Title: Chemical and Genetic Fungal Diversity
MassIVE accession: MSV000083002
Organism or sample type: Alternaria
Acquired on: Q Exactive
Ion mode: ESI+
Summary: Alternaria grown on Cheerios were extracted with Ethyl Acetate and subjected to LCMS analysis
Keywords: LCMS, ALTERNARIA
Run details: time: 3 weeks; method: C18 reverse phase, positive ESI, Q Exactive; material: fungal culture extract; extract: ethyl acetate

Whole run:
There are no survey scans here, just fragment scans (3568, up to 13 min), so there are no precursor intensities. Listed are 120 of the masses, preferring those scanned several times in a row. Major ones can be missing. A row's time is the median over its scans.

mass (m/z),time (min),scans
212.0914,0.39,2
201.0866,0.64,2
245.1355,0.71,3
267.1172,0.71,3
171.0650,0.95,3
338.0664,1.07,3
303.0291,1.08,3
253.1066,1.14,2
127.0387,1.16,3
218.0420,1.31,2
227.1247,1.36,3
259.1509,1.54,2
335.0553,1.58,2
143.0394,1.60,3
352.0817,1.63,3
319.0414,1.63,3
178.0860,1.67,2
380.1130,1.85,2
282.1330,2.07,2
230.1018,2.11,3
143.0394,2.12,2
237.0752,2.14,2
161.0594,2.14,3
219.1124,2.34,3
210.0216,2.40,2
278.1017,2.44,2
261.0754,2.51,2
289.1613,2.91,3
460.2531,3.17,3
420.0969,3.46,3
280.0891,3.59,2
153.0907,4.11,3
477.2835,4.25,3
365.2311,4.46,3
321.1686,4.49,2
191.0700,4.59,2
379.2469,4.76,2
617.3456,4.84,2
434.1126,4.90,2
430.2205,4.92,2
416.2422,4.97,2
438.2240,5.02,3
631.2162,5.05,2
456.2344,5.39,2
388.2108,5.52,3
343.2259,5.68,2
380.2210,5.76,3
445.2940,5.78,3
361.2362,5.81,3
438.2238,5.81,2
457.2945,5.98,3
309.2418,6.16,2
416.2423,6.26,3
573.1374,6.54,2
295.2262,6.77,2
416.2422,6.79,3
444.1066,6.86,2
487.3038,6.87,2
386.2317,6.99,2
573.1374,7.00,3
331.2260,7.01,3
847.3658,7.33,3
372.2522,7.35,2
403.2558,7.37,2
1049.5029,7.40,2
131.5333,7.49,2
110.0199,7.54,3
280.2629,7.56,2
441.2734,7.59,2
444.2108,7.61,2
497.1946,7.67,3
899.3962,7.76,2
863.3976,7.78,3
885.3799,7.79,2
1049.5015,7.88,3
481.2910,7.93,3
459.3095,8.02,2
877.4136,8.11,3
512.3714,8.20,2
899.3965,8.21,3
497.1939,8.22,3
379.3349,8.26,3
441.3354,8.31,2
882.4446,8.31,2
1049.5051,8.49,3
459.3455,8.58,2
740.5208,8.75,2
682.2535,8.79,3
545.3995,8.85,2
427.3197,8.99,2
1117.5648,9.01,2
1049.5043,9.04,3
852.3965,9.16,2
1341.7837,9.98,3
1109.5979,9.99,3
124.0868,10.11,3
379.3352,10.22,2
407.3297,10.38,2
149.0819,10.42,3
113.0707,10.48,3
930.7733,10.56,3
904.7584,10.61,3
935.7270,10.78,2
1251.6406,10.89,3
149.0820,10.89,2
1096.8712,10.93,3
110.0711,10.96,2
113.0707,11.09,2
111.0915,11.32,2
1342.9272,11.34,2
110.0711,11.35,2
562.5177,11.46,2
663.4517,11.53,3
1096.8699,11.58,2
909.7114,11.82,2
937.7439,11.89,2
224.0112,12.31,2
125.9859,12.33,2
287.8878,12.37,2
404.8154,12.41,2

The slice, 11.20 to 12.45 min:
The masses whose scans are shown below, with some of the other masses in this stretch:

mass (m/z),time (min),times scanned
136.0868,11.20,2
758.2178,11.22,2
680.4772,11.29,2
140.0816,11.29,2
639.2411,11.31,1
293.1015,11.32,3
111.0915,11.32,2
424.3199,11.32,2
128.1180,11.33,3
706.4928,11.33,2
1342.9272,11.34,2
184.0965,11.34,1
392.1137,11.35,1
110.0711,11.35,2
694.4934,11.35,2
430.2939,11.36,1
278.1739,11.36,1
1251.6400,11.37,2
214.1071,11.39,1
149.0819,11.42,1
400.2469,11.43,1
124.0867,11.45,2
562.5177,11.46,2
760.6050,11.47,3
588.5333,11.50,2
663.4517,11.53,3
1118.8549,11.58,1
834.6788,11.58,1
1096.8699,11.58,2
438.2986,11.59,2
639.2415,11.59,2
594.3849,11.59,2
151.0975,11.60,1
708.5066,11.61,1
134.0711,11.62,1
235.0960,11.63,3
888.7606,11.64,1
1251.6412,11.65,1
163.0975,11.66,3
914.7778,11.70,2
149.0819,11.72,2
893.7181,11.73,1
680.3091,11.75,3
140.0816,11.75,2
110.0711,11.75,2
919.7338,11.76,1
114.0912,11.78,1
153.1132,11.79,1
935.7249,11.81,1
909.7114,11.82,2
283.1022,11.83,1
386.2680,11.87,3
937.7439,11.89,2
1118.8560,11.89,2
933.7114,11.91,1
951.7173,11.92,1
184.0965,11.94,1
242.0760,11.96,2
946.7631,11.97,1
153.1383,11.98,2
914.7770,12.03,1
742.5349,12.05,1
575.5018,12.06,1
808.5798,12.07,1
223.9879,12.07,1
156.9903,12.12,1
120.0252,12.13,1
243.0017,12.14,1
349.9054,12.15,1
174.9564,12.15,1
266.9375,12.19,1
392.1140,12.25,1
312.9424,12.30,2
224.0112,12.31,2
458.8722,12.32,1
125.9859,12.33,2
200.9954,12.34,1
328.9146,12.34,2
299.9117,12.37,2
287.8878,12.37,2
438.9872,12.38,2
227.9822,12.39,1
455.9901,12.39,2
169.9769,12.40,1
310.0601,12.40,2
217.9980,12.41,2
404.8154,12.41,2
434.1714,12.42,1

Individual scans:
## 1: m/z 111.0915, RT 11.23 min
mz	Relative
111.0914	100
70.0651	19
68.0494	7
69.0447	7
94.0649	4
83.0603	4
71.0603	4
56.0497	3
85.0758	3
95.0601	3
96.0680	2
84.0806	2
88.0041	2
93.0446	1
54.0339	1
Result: The ion is C6H11N2+.
Fragment ions: 111.0914: C6H11N2+ (precursor) | 95.0601: C5H7N2+ | 94.0649: C6H8N+ | 85.0758: C4H9N2+ | 84.0806: C5H10N+ | 83.0603: C4H7N2+ | 71.0603: C3H7N2+ | 70.0651: C4H8N+ | 69.0447: C3H5N2+ | 68.0494: C4H6N+ | 56.0497: C3H6N+ | 54.0339: C3H4N+

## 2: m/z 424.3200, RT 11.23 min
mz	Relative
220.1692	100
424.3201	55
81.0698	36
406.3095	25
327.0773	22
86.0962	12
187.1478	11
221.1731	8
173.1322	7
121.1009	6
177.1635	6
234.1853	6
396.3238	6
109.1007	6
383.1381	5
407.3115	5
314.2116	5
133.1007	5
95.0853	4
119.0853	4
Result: The ion is C28H42NO2+.
Fragment ions: 424.3201: C28H42NO2+ (precursor) | 406.3095: C28H40NO+ | 314.2116: C20H28NO2+ | 234.1853: C15H24NO+ | 220.1692: C14H22NO+ | 187.1478: C14H19+ | 177.1635: C13H21+ | 173.1322: C13H17+ | 133.1007: C10H13+ | 121.1009: C9H13+ | 119.0853: C9H11+ | 109.1007: C8H13+ | 95.0853: C7H11+ | 86.0962: C5H12N+ | 81.0698: C6H9+

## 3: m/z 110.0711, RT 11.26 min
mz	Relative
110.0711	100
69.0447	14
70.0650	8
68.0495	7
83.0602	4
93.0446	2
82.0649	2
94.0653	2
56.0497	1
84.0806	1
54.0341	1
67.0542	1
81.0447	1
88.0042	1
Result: The ion is C5H8N3+.
Fragment ions: 110.0711: C5H8N3+ (precursor) | 93.0446: C5H5N2+ | 83.0602: C4H7N2+ | 81.0447: C4H5N2+ | 70.0650: C4H8N+ | 69.0447: C3H5N2+ | 68.0495: C4H6N+ | 56.0497: C3H6N+ | 54.0341: C3H4N+

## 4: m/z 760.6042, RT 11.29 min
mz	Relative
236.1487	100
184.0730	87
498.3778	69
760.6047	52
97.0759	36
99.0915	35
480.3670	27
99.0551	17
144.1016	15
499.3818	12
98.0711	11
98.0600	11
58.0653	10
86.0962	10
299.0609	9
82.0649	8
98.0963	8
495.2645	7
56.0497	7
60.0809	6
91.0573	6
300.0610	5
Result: DGTS 36:4, C46H81NO7, [M+H]+; DGTS or DGTA betaine lipid by its class-specific fragments. Only the total of carbons and double bonds is known.
Fragment ions: 760.6047: C46H82NO7+ (precursor) | 498.3778: C28H52NO6+ | 480.3670: C28H50NO5+ | 236.1487: C10H22NO5+ | 144.1016: C7H14NO2+ | 98.0963: C6H12N+ | 98.0600: C5H8NO+ | 82.0649: C5H8N+ | 58.0653: C3H8N+ | 56.0497: C3H6N+

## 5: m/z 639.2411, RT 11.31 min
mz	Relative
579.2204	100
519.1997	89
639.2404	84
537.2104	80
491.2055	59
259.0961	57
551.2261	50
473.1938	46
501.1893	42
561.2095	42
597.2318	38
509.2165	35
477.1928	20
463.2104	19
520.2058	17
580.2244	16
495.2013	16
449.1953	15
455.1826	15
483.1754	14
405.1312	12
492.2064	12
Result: C34H38O12, [M+H]+: CC(=O)OC1(C)C(=O)C2=COC3(C=C2C(=C2C(=O)C(C)(OC(C)=O)C(=O)C4=COC5(CCCC(C)O5)CC42)C1=O)CCCC(C)O3 or an isomer (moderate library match).
Fragment ions: 639.2404: C34H39O12+ (precursor) | 597.2318: C32H37O11+ | 579.2204: C32H35O10+ | 561.2095: C32H33O9+ | 551.2261: C31H35O9+ | 537.2104: C30H33O9+ | 519.1997: C30H31O8+ | 509.2165: C29H33O8+ | 501.1893: C30H29O7+ | 495.2013: C28H31O8+ | 491.2055: C29H31O7+ | 473.1938: C29H29O6+ | 463.2104: C28H31O6+ | 449.1953: C27H29O6+ | 405.1312: C24H21O6+ | 259.0961: C15H15O4+

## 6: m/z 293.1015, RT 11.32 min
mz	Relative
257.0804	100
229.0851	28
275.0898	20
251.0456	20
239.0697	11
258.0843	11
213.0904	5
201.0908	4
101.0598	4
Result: Putatively Altenuene (C15H16O6, [M+H]+): COc1cc(O)c2c(c1)C1=CC(O)C(O)CC1(C)OC2=O.
Fragment ions: 257.0804: C15H13O4+ | 239.0697: C15H11O3+ | 229.0851: C14H13O3+ | 213.0904: C14H13O2+ | 201.0908: C13H13O2+

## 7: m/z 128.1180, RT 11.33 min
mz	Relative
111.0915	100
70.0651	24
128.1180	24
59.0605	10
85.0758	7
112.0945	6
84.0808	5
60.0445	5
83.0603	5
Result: The ion is C6H14N3+.
Structure candidates for C6H13N3 [M+H]+, most likely first: 2-(2-methyl-4,5-dihydroimidazol-1-yl)ethanamine, CC1=NCCN1CCN 0.10 | none of these 0.90
Fragment ions: 128.1180: C6H14N3+ (precursor) | 111.0915: C6H11N2+ | 85.0758: C4H9N2+ | 84.0808: C5H10N+ | 83.0603: C4H7N2+ | 70.0651: C4H8N+ | 59.0605: C2H7N2+

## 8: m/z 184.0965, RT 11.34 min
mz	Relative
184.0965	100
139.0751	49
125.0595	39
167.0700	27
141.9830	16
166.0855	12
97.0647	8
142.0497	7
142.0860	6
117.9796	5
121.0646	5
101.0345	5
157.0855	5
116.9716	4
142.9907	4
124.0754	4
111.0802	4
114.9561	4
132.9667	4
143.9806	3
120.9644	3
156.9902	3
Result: The ion is C9H14NO3+.
Structure candidates for C9H13NO3 [M+H]+, most likely first: 3-Aipta, CC(=O)C1=C(O)C(C(C)C)NC1=O 0.10 | none of these 0.90
Fragment ions: 184.0965: C9H14NO3+ (precursor) | 167.0700: C9H11O3+ | 166.0855: C9H12NO2+ | 157.0855: C8H13O3+ | 142.0860: C7H12NO2+ | 142.0497: C6H8NO3+ | 139.0751: C8H11O2+ | 125.0595: C7H9O2+ | 124.0754: C7H10NO+ | 121.0646: C8H9O+ | 111.0802: C7H11O+ | 97.0647: C6H9O+

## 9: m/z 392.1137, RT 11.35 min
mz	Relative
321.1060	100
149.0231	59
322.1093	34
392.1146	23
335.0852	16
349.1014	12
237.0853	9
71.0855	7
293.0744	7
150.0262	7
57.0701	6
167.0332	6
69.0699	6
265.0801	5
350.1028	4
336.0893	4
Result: By mass alone: 71.0855 C5H11+, 69.0699 C5H9+, 57.0701 C4H9+. No formula scored well. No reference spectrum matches.

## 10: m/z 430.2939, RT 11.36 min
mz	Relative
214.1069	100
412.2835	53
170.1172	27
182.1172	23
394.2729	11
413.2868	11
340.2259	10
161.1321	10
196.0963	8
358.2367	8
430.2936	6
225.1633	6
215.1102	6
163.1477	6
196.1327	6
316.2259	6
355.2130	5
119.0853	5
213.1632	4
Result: C26H39NO4, [M+H]+, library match (level 2). SMILES CCC(C)c1c(O)c(C(=O)C2C3C(C)CC(C)CC3C=CC2C2(C)OC2C)c(O)n1C.
Fragment ions: 430.2936: C26H40NO4+ (precursor) | 412.2835: C26H38NO3+ | 394.2729: C26H36NO2+ | 358.2367: C22H32NO3+ from *C1C=CC2CC(C)CC(C)C2C1C(=O)c1c(O)c(C(C)CC)n(C)c1O | 340.2259: C22H30NO2+ | 316.2259: C20H30NO2+ | 225.1633: C17H21+ | 214.1069: C10H16NO4+ | 213.1632: C16H21+ | 196.1327: C11H18NO2+ | 196.0963: C10H14NO3+ from *C(=O)c1c(O)c(C(C)CC)n(C)c1O | 182.1172: C10H16NO2+ | 170.1172: C9H16NO2+ from *c1c(O)c(C(C)CC)n(C)c1O | 163.1477: C12H19+ | 161.1321: C12H17+ | 119.0853: C9H11+

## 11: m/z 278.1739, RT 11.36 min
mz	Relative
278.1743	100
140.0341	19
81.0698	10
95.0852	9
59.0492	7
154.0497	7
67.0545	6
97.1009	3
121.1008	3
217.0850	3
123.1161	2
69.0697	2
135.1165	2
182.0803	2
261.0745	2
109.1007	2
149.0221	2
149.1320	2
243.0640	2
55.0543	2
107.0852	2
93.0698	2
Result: C16H24NO3+; most likely C16H23NO3 as [M+H]+. No structure assigned.
Structure candidates for C16H23NO3 [M+H]+, most likely first: Cordypyridone B, C=CC1(C)CC(C)CC(C)C1c1c(O)ccn(O)c1=O 0.11 | CC1CC(C)C2c3c(ccn(O)c3=O)OC(C)C2(C)C1 0.06 | Hypocrellutin A, CC1CC(C)C2c3c(ccn(O)c3=O)OC(C)(C1)C2C 0.05 | C=CCC1CC(C)CC(C)C1c1c(O)ccn(O)c1=O 0.04 | none of these 0.74
Fragment ions: 278.1743: C16H24NO3+ (precursor) | 182.0803: C9H12NO3+ | 154.0497: C7H8NO3+ | 149.1320: C11H17+ | 149.0221: C8H5O3+ | 140.0341: C6H6NO3+ | 135.1165: C10H15+ | 123.1161: C9H15+ | 121.1008: C9H13+ | 109.1007: C8H13+ | 107.0852: C8H11+ | 97.1009: C7H13+ | 95.0852: C7H11+ | 93.0698: C7H9+ | 81.0698: C6H9+ | 69.0697: C5H9+ | 67.0545: C5H7+ | 59.0492: C3H7O+ | 55.0543: C4H7+

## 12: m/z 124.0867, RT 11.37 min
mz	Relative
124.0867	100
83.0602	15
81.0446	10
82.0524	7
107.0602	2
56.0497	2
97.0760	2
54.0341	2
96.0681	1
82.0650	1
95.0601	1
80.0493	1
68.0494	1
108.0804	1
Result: The ion is C6H10N3+.
Fragment ions: 124.0867: C6H10N3+ (precursor) | 107.0602: C6H7N2+ | 97.0760: C5H9N2+ | 95.0601: C5H7N2+ | 83.0602: C4H7N2+ | 82.0650: C5H8N+ | 81.0446: C4H5N2+ | 80.0493: C5H6N+ | 68.0494: C4H6N+ | 56.0497: C3H6N+ | 54.0341: C3H4N+

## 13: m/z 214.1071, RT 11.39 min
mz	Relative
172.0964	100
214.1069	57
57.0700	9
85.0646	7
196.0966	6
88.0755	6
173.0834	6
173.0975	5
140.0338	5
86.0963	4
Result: The ion is C10H16NO4+.
Fragment ions: 214.1069: C10H16NO4+ (precursor) | 196.0966: C10H14NO3+ | 172.0964: C8H14NO3+ | 140.0338: C6H6NO3+ | 88.0755: C4H10NO+ | 86.0963: C5H12N+ | 85.0646: C5H9O+ | 57.0700: C4H9+

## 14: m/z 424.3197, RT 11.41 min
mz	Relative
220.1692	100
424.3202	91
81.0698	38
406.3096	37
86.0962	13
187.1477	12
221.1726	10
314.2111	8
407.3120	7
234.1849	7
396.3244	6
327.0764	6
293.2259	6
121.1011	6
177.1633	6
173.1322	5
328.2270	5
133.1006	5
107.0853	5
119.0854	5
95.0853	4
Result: The ion is C28H42NO2+.
Fragment ions: 424.3202: C28H42NO2+ (precursor) | 406.3096: C28H40NO+ | 396.3244: C27H42NO+ | 328.2270: C21H30NO2+ | 314.2111: C20H28NO2+ | 293.2259: C22H29+ | 234.1849: C15H24NO+ | 220.1692: C14H22NO+ | 187.1477: C14H19+ | 177.1633: C13H21+ | 173.1322: C13H17+ | 133.1006: C10H13+ | 121.1011: C9H13+ | 119.0854: C9H11+ | 107.0853: C8H11+ | 95.0853: C7H11+ | 86.0962: C5H12N+ | 81.0698: C6H9+

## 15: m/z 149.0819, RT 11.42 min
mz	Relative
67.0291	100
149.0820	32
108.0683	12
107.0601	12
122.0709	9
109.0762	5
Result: The ion is C7H9N4+.
Fragment ions: 149.0820: C7H9N4+ (precursor) | 122.0709: C6H8N3+ | 109.0762: C6H9N2+ | 108.0683: C6H8N2+• | 107.0601: C6H7N2+ | 67.0291: C3H3N2+

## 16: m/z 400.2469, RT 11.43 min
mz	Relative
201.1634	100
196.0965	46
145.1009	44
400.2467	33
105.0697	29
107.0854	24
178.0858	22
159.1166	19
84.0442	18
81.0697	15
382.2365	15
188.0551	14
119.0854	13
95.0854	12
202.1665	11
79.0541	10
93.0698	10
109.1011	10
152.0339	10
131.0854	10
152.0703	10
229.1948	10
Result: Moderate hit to Altersetin, CC=CC=CC1C=CC2CC(C)CCC2C1(C)C(O)=C1C(=O)C(C(C)O)N=C1O; C24H33NO4 as [M+H]+. The formula is firmer than the structure. Ambiguous: CC=CC=CC1C=CC2CC(C)CCC2C1(C)C(=O)c1c(O)[nH]c(C(C)O)c1O fits too. (Organoheterocyclic compounds > Pyrrolines).
Fragment ions: 400.2467: C24H34NO4+ (precursor) | 382.2365: C24H32NO3+ | 201.1634: C15H21+ | 196.0965: C10H14NO3+ | 178.0858: C10H12NO2+ | 159.1166: C12H15+ | 152.0703: C8H10NO2+ | 152.0339: C7H6NO3+ | 145.1009: C11H13+ | 131.0854: C10H11+ | 119.0854: C9H11+ | 109.1011: C8H13+ | 107.0854: C8H11+ | 105.0697: C8H9+ | 95.0854: C7H11+ | 93.0698: C7H9+ | 84.0442: C4H6NO+ | 81.0697: C6H9+ | 79.0541: C6H7+

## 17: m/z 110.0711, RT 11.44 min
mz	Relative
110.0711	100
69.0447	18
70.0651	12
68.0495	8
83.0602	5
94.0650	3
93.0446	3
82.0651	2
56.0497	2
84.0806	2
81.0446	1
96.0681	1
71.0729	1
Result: The ion is C5H8N3+.
Fragment ions: 110.0711: C5H8N3+ (precursor) | 93.0446: C5H5N2+ | 83.0602: C4H7N2+ | 81.0446: C4H5N2+ | 70.0651: C4H8N+ | 69.0447: C3H5N2+ | 68.0495: C4H6N+ | 56.0497: C3H6N+

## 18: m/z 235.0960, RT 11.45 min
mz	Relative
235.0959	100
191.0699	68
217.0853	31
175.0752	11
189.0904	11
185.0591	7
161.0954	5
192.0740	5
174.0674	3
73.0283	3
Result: The ion is C13H15O4+.
Fragment ions: 235.0959: C13H15O4+ (precursor) | 217.0853: C13H13O3+ | 191.0699: C11H11O3+ | 189.0904: C12H13O2+ | 185.0591: C12H9O2+ | 175.0752: C11H11O2+ | 161.0954: C11H13O+ | 73.0283: C3H5O2+

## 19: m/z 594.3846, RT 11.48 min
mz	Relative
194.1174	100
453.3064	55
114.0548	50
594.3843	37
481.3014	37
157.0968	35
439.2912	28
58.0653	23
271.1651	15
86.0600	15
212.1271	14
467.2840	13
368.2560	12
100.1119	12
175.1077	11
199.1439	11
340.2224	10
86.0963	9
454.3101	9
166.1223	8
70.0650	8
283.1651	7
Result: C30H52N5O7+; most likely C30H51N5O7 as [M+H]+. No structure assigned. Likely class: Peptidomimetics.
Structure candidates for C30H51N5O7 [M+H]+, most likely first: Destruxin B, CCC(C)C1N=C(O)C2CCCN2C(=O)C(CC(C)C)OC(=O)CCN=C(O)C(C)N(C)C(=O)C(C(C)C)N(C)C1=O 0.10 | Bursaphelocide-B, CCC(C)C1N=C(O)C2CCCN2C(=O)C(C(C)CC)OC(=O)CCN=C(O)C(C)N(C)C(=O)C(C(C)C)N(C)C1=O 0.05 | none of these 0.85
Fragment ions: 594.3843: C30H52N5O7+ (precursor) | 481.3014: C24H41N4O6+ | 467.2840: C23H39N4O6+ | 453.3064: C23H41N4O5+ | 439.2912: C22H39N4O5+ | 340.2224: C17H30N3O4+ | 283.1651: C14H23N2O4+ | 271.1651: C13H23N2O4+ | 212.1271: C11H18NO3+ | 199.1439: C10H19N2O2+ | 194.1174: C11H16NO2+ | 175.1077: C7H15N2O3+ | 166.1223: C10H16NO+ | 157.0968: C7H13N2O2+ | 114.0548: C5H8NO2+ | 100.1119: C6H14N+ | 86.0963: C5H12N+ | 86.0600: C4H8NO+ | 70.0650: C4H8N+ | 58.0653: C3H8N+

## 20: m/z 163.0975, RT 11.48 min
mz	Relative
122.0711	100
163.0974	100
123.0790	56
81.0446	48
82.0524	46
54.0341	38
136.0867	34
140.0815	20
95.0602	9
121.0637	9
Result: The ion is C8H11N4+.
Fragment ions: 163.0974: C8H11N4+ (precursor) | 136.0867: C7H10N3+ | 123.0790: C6H9N3+• | 122.0711: C6H8N3+ | 95.0602: C5H7N2+ | 81.0446: C4H5N2+ | 54.0341: C3H4N+

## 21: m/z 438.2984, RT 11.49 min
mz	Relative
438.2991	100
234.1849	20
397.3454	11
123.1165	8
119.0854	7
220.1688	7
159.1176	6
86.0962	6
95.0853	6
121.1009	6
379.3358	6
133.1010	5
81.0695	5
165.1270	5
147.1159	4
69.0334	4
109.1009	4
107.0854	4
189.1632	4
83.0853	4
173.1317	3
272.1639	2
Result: The ion is C28H40NO3+.
Fragment ions: 438.2991: C28H40NO3+ (precursor) | 272.1639: C17H22NO2+ | 234.1849: C15H24NO+ | 220.1688: C14H22NO+ | 189.1632: C14H21+ | 173.1317: C13H17+ | 165.1270: C11H17O+ | 147.1159: C11H15+ | 133.1010: C10H13+ | 123.1165: C9H15+ | 121.1009: C9H13+ | 119.0854: C9H11+ | 109.1009: C8H13+ | 107.0854: C8H11+ | 95.0853: C7H11+ | 86.0962: C5H12N+ | 83.0853: C6H11+ | 81.0695: C6H9+ | 69.0334: C4H5O+

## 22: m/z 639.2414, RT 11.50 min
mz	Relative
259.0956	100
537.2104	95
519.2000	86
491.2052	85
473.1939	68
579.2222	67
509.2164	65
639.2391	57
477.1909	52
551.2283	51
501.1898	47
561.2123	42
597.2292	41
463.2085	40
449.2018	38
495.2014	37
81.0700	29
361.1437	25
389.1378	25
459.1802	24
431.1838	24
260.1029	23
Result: [M+H]+ of C34H38O12; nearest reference CC1CCCC2(CC3C(=CO2)C(=O)C(C)(OC(C)=O)C(=O)C3=C2C(=O)C(C)(OC(C)=O)C(=O)C3=COC4(C=C32)CCCC(C)O4)O1, or a close isomer.
Fragment ions: 639.2391: C34H39O12+ (precursor) | 579.2222: C32H35O10+ | 561.2123: C32H33O9+ | 551.2283: C31H35O9+ | 537.2104: C30H33O9+ | 519.2000: C30H31O8+ | 509.2164: C29H33O8+ | 501.1898: C30H29O7+ | 495.2014: C28H31O8+ | 491.2052: C29H31O7+ | 477.1909: C28H29O7+ | 473.1939: C29H29O6+ | 389.1378: C24H21O5+ | 361.1437: C23H21O4+ | 260.1029: C15H16O4+• | 259.0956: C15H15O4+ | 81.0700: C6H9+

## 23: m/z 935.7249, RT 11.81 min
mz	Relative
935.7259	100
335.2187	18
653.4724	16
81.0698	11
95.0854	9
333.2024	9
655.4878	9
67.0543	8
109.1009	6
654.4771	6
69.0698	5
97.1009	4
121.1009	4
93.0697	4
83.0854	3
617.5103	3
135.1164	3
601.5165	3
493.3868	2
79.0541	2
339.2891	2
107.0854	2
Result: Tentative composition C57H100NaO8+.
Fragment ions: 935.7259: C57H100NaO8+ (precursor) | 655.4878: C39H68NaO6+ | 653.4724: C39H66NaO6+ | 617.5103: C37H70NaO5+ | 339.2891: C21H39O3+ | 335.2187: C18H32NaO4+ | 333.2024: C18H30NaO4+ | 135.1164: C10H15+ | 121.1009: C9H13+ | 109.1009: C8H13+ | 107.0854: C8H11+ | 97.1009: C7H13+ | 95.0854: C7H11+ | 93.0697: C7H9+ | 83.0854: C6H11+ | 81.0698: C6H9+ | 79.0541: C6H7+ | 69.0698: C5H9+ | 67.0543: C5H7+

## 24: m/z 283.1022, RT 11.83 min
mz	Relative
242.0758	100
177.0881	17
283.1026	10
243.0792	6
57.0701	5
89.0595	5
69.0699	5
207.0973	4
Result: By mass alone: 57.0701 C4H9+. Formula candidates: C14H20ClN2S+ 0.14. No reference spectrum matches.

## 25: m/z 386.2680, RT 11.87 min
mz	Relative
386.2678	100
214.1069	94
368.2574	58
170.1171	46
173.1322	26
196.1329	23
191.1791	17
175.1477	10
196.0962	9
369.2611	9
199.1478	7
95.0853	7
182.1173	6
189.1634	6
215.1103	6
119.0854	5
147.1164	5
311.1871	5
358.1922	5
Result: C24H36NO3+; most likely C24H35NO3 as [M+H]+. No structure assigned.
Fragment ions: 386.2678: C24H36NO3+ (precursor) | 368.2574: C24H34NO2+ | 199.1478: C15H19+ | 196.1329: C11H18NO2+ | 196.0962: C10H14NO3+ | 191.1791: C14H23+ | 189.1634: C14H21+ | 182.1173: C10H16NO2+ | 175.1477: C13H19+ | 173.1322: C13H17+ | 170.1171: C9H16NO2+ | 147.1164: C11H15+ | 119.0854: C9H11+ | 95.0853: C7H11+

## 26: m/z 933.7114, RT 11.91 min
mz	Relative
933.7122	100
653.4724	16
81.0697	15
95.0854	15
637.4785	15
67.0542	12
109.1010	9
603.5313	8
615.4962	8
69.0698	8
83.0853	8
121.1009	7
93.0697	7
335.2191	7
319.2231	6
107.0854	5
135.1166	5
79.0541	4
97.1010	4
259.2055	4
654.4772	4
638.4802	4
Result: Tentative composition C57H98NaO8+.
Fragment ions: 933.7122: C57H98NaO8+ (precursor) | 653.4724: C39H66NaO6+ | 637.4785: C39H66NaO5+ | 335.2191: C18H32NaO4+ | 319.2231: C18H32NaO3+ | 259.2055: C18H27O+ | 135.1166: C10H15+ | 121.1009: C9H13+ | 109.1010: C8H13+ | 107.0854: C8H11+ | 97.1010: C7H13+ | 95.0854: C7H11+ | 93.0697: C7H9+ | 83.0853: C6H11+ | 81.0697: C6H9+ | 79.0541: C6H7+ | 69.0698: C5H9+ | 67.0542: C5H7+

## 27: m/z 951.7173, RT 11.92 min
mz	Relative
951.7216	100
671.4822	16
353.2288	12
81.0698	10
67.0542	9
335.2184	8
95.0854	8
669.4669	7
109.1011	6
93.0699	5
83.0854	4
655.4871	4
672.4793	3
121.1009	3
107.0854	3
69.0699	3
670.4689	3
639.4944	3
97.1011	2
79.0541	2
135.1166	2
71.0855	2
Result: By mass alone: 135.1166 C10H15+, 121.1009 C9H13+, 109.1011 C8H13+, 107.0854 C8H11+, 97.1011 C7H13+, 95.0854 C7H11+, 93.0699 C7H9+, 83.0854 C6H11+, 81.0698 C6H9+, 79.0541 C6H7+, 71.0855 C5H11+, 69.0699 C5H9+, 67.0542 C5H7+. No formula scored well. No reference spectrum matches.

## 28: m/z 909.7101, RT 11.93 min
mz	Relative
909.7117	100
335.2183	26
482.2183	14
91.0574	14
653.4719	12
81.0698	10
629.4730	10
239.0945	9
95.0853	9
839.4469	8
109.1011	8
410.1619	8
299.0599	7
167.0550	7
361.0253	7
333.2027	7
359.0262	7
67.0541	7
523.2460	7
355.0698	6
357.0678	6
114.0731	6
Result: Tentative composition C55H98NaO8+. A better scan would help confirm this.

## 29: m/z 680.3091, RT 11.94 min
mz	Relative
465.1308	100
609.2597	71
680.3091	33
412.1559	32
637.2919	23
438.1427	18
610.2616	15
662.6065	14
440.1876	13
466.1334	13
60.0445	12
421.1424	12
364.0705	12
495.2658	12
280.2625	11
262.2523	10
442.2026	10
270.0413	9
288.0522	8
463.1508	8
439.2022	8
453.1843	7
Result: By mass alone: 60.0445 C2H6NO+. No formula scored well. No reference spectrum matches.

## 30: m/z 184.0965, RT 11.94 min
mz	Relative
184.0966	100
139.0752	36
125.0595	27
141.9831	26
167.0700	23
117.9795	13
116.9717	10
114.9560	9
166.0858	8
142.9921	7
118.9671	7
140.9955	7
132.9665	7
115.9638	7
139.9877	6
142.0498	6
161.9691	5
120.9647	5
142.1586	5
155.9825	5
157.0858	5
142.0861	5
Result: The ion is C9H14NO3+.

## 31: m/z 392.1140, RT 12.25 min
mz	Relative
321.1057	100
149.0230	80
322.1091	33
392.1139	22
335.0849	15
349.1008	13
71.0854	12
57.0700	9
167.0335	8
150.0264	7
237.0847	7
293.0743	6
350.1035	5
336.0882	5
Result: By mass alone: 71.0854 C5H11+, 57.0700 C4H9+. No formula scored well. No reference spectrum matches.

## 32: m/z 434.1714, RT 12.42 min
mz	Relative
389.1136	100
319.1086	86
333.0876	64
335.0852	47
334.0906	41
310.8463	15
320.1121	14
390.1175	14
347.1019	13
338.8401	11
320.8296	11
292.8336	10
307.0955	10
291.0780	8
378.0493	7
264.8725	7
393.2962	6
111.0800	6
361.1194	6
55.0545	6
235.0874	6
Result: Neutral losses: C2H7N to 389.1136. By mass alone: 111.0800 C7H11O+, 55.0545 C4H7+. Formula candidates: C22H29NO6P+ 0.10. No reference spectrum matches.

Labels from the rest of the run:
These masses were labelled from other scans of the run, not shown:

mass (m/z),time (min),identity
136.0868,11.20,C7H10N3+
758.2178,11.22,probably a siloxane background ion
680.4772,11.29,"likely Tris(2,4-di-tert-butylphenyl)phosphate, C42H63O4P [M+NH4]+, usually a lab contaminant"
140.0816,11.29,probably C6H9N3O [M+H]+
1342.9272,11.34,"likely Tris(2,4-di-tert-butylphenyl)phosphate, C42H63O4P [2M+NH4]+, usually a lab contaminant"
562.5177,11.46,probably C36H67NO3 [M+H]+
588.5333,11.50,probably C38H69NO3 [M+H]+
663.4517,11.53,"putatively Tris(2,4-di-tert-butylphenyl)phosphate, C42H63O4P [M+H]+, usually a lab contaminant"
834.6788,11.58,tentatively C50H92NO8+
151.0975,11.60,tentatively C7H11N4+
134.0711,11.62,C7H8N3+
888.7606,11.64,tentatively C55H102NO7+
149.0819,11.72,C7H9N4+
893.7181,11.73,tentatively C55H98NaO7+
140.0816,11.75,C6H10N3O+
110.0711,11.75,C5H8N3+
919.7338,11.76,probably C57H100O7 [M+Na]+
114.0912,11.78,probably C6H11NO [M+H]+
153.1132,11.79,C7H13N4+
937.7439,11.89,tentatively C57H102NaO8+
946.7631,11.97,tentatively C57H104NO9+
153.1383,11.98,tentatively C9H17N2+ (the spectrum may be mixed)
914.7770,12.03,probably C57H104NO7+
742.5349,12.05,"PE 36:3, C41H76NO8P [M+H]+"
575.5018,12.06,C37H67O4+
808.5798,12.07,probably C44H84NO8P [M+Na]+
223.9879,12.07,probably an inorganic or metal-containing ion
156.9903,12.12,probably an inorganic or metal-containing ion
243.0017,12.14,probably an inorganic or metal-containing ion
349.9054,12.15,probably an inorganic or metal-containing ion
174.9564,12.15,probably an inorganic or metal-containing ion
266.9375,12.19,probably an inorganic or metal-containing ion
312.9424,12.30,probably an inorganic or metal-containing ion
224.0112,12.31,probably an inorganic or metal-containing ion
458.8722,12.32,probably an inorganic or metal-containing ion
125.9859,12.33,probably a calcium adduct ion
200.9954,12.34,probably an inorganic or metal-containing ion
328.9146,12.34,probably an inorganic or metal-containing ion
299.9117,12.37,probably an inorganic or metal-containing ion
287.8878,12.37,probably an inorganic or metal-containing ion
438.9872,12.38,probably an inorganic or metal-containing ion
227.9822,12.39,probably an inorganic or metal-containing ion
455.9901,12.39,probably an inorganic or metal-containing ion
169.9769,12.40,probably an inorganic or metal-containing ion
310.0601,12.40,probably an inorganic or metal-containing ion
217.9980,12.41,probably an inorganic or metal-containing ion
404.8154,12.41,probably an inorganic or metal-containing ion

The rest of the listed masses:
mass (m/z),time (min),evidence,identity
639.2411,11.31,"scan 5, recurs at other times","tentatively CC(=O)OC1(C)C(=O)C2=COC3(C=C2C(=C2C(=O)C(C)(OC(C)=O)C(=O)C4=COC5(CCCC(C)O5)CC42)C1=O)CCCC(C)O3 or an isomer, C34H38O12 [M+H]+ (perhaps background, or a peak's tail)"
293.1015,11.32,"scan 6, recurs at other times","putatively Altenuene, C15H16O6 [M+H]+ (perhaps background, or a peak's tail)"
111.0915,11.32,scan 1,C6H11N2+
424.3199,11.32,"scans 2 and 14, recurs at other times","C28H42NO2+ (perhaps background, or a peak's tail)"
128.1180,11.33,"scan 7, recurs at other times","C6H14N3+ (perhaps background, or a peak's tail)"
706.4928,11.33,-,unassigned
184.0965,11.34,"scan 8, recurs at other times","C9H14NO3+ (perhaps background, or a peak's tail)"
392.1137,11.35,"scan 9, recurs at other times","unassigned (perhaps background, or a peak's tail)"
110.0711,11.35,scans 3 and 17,C5H8N3+
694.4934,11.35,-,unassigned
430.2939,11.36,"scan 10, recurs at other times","putatively CCC(C)c1c(O)c(C(=O)C2C3C(C)CC(C)CC3C=CC2C2(C)OC2C)c(O)n1C, C26H39NO4 [M+H]+ (perhaps background, or a peak's tail)"
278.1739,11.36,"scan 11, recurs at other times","probably C16H23NO3 [M+H]+ (perhaps background, or a peak's tail)"
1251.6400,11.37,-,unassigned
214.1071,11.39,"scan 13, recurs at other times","C10H16NO4+ (perhaps background, or a peak's tail)"
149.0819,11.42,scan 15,C7H9N4+
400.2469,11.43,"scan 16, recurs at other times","tentatively Altersetin or an isomer, C24H33NO4 [M+H]+ (perhaps background, or a peak's tail)"
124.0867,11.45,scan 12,C6H10N3+
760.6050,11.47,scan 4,"DGTS 36:4, C46H81NO7 [M+H]+"
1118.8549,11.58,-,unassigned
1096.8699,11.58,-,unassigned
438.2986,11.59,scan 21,C28H40NO3+
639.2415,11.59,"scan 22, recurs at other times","tentatively CC(=O)OC1(C)C(=O)C2=COC3(C=C2C(=C2C(=O)C(C)(OC(C)=O)C(=O)C4=COC5(CCCC(C)O5)CC42)C1=O)CCCC(C)O3 or an isomer, C34H38O12 [M+H]+ (perhaps background, or a peak's tail)"
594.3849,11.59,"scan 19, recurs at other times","probably C30H51N5O7 [M+H]+ (perhaps background, or a peak's tail)"
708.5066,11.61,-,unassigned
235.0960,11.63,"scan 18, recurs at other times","C13H15O4+ (perhaps background, or a peak's tail)"
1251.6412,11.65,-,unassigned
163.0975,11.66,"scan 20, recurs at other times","C8H11N4+ (perhaps background, or a peak's tail)"
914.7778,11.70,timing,probably [M+NH4]+ of the molecule that gives 919.7338 (C57H100O7)
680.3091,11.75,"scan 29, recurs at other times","unassigned (perhaps background, or a peak's tail)"
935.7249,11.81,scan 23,tentatively C57H100NaO8+
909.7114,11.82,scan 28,tentatively C55H98NaO8+
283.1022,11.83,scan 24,unassigned
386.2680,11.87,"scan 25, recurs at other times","probably C24H35NO3 [M+H]+ (perhaps background, or a peak's tail)"
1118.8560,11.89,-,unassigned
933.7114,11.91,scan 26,tentatively C57H98NaO8+
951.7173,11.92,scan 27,unassigned
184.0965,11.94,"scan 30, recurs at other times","probably C9H14NO3+ (perhaps background, or a peak's tail)"
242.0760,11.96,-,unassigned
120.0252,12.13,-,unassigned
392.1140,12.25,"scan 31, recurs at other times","unassigned (perhaps background, or a peak's tail)"
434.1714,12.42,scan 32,unassigned

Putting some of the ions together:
- At 11.76 min, 2 masses probably come from one molecule, C57H100O7: 919.7338 [M+Na]+ and 914.7778 [M+NH4]+.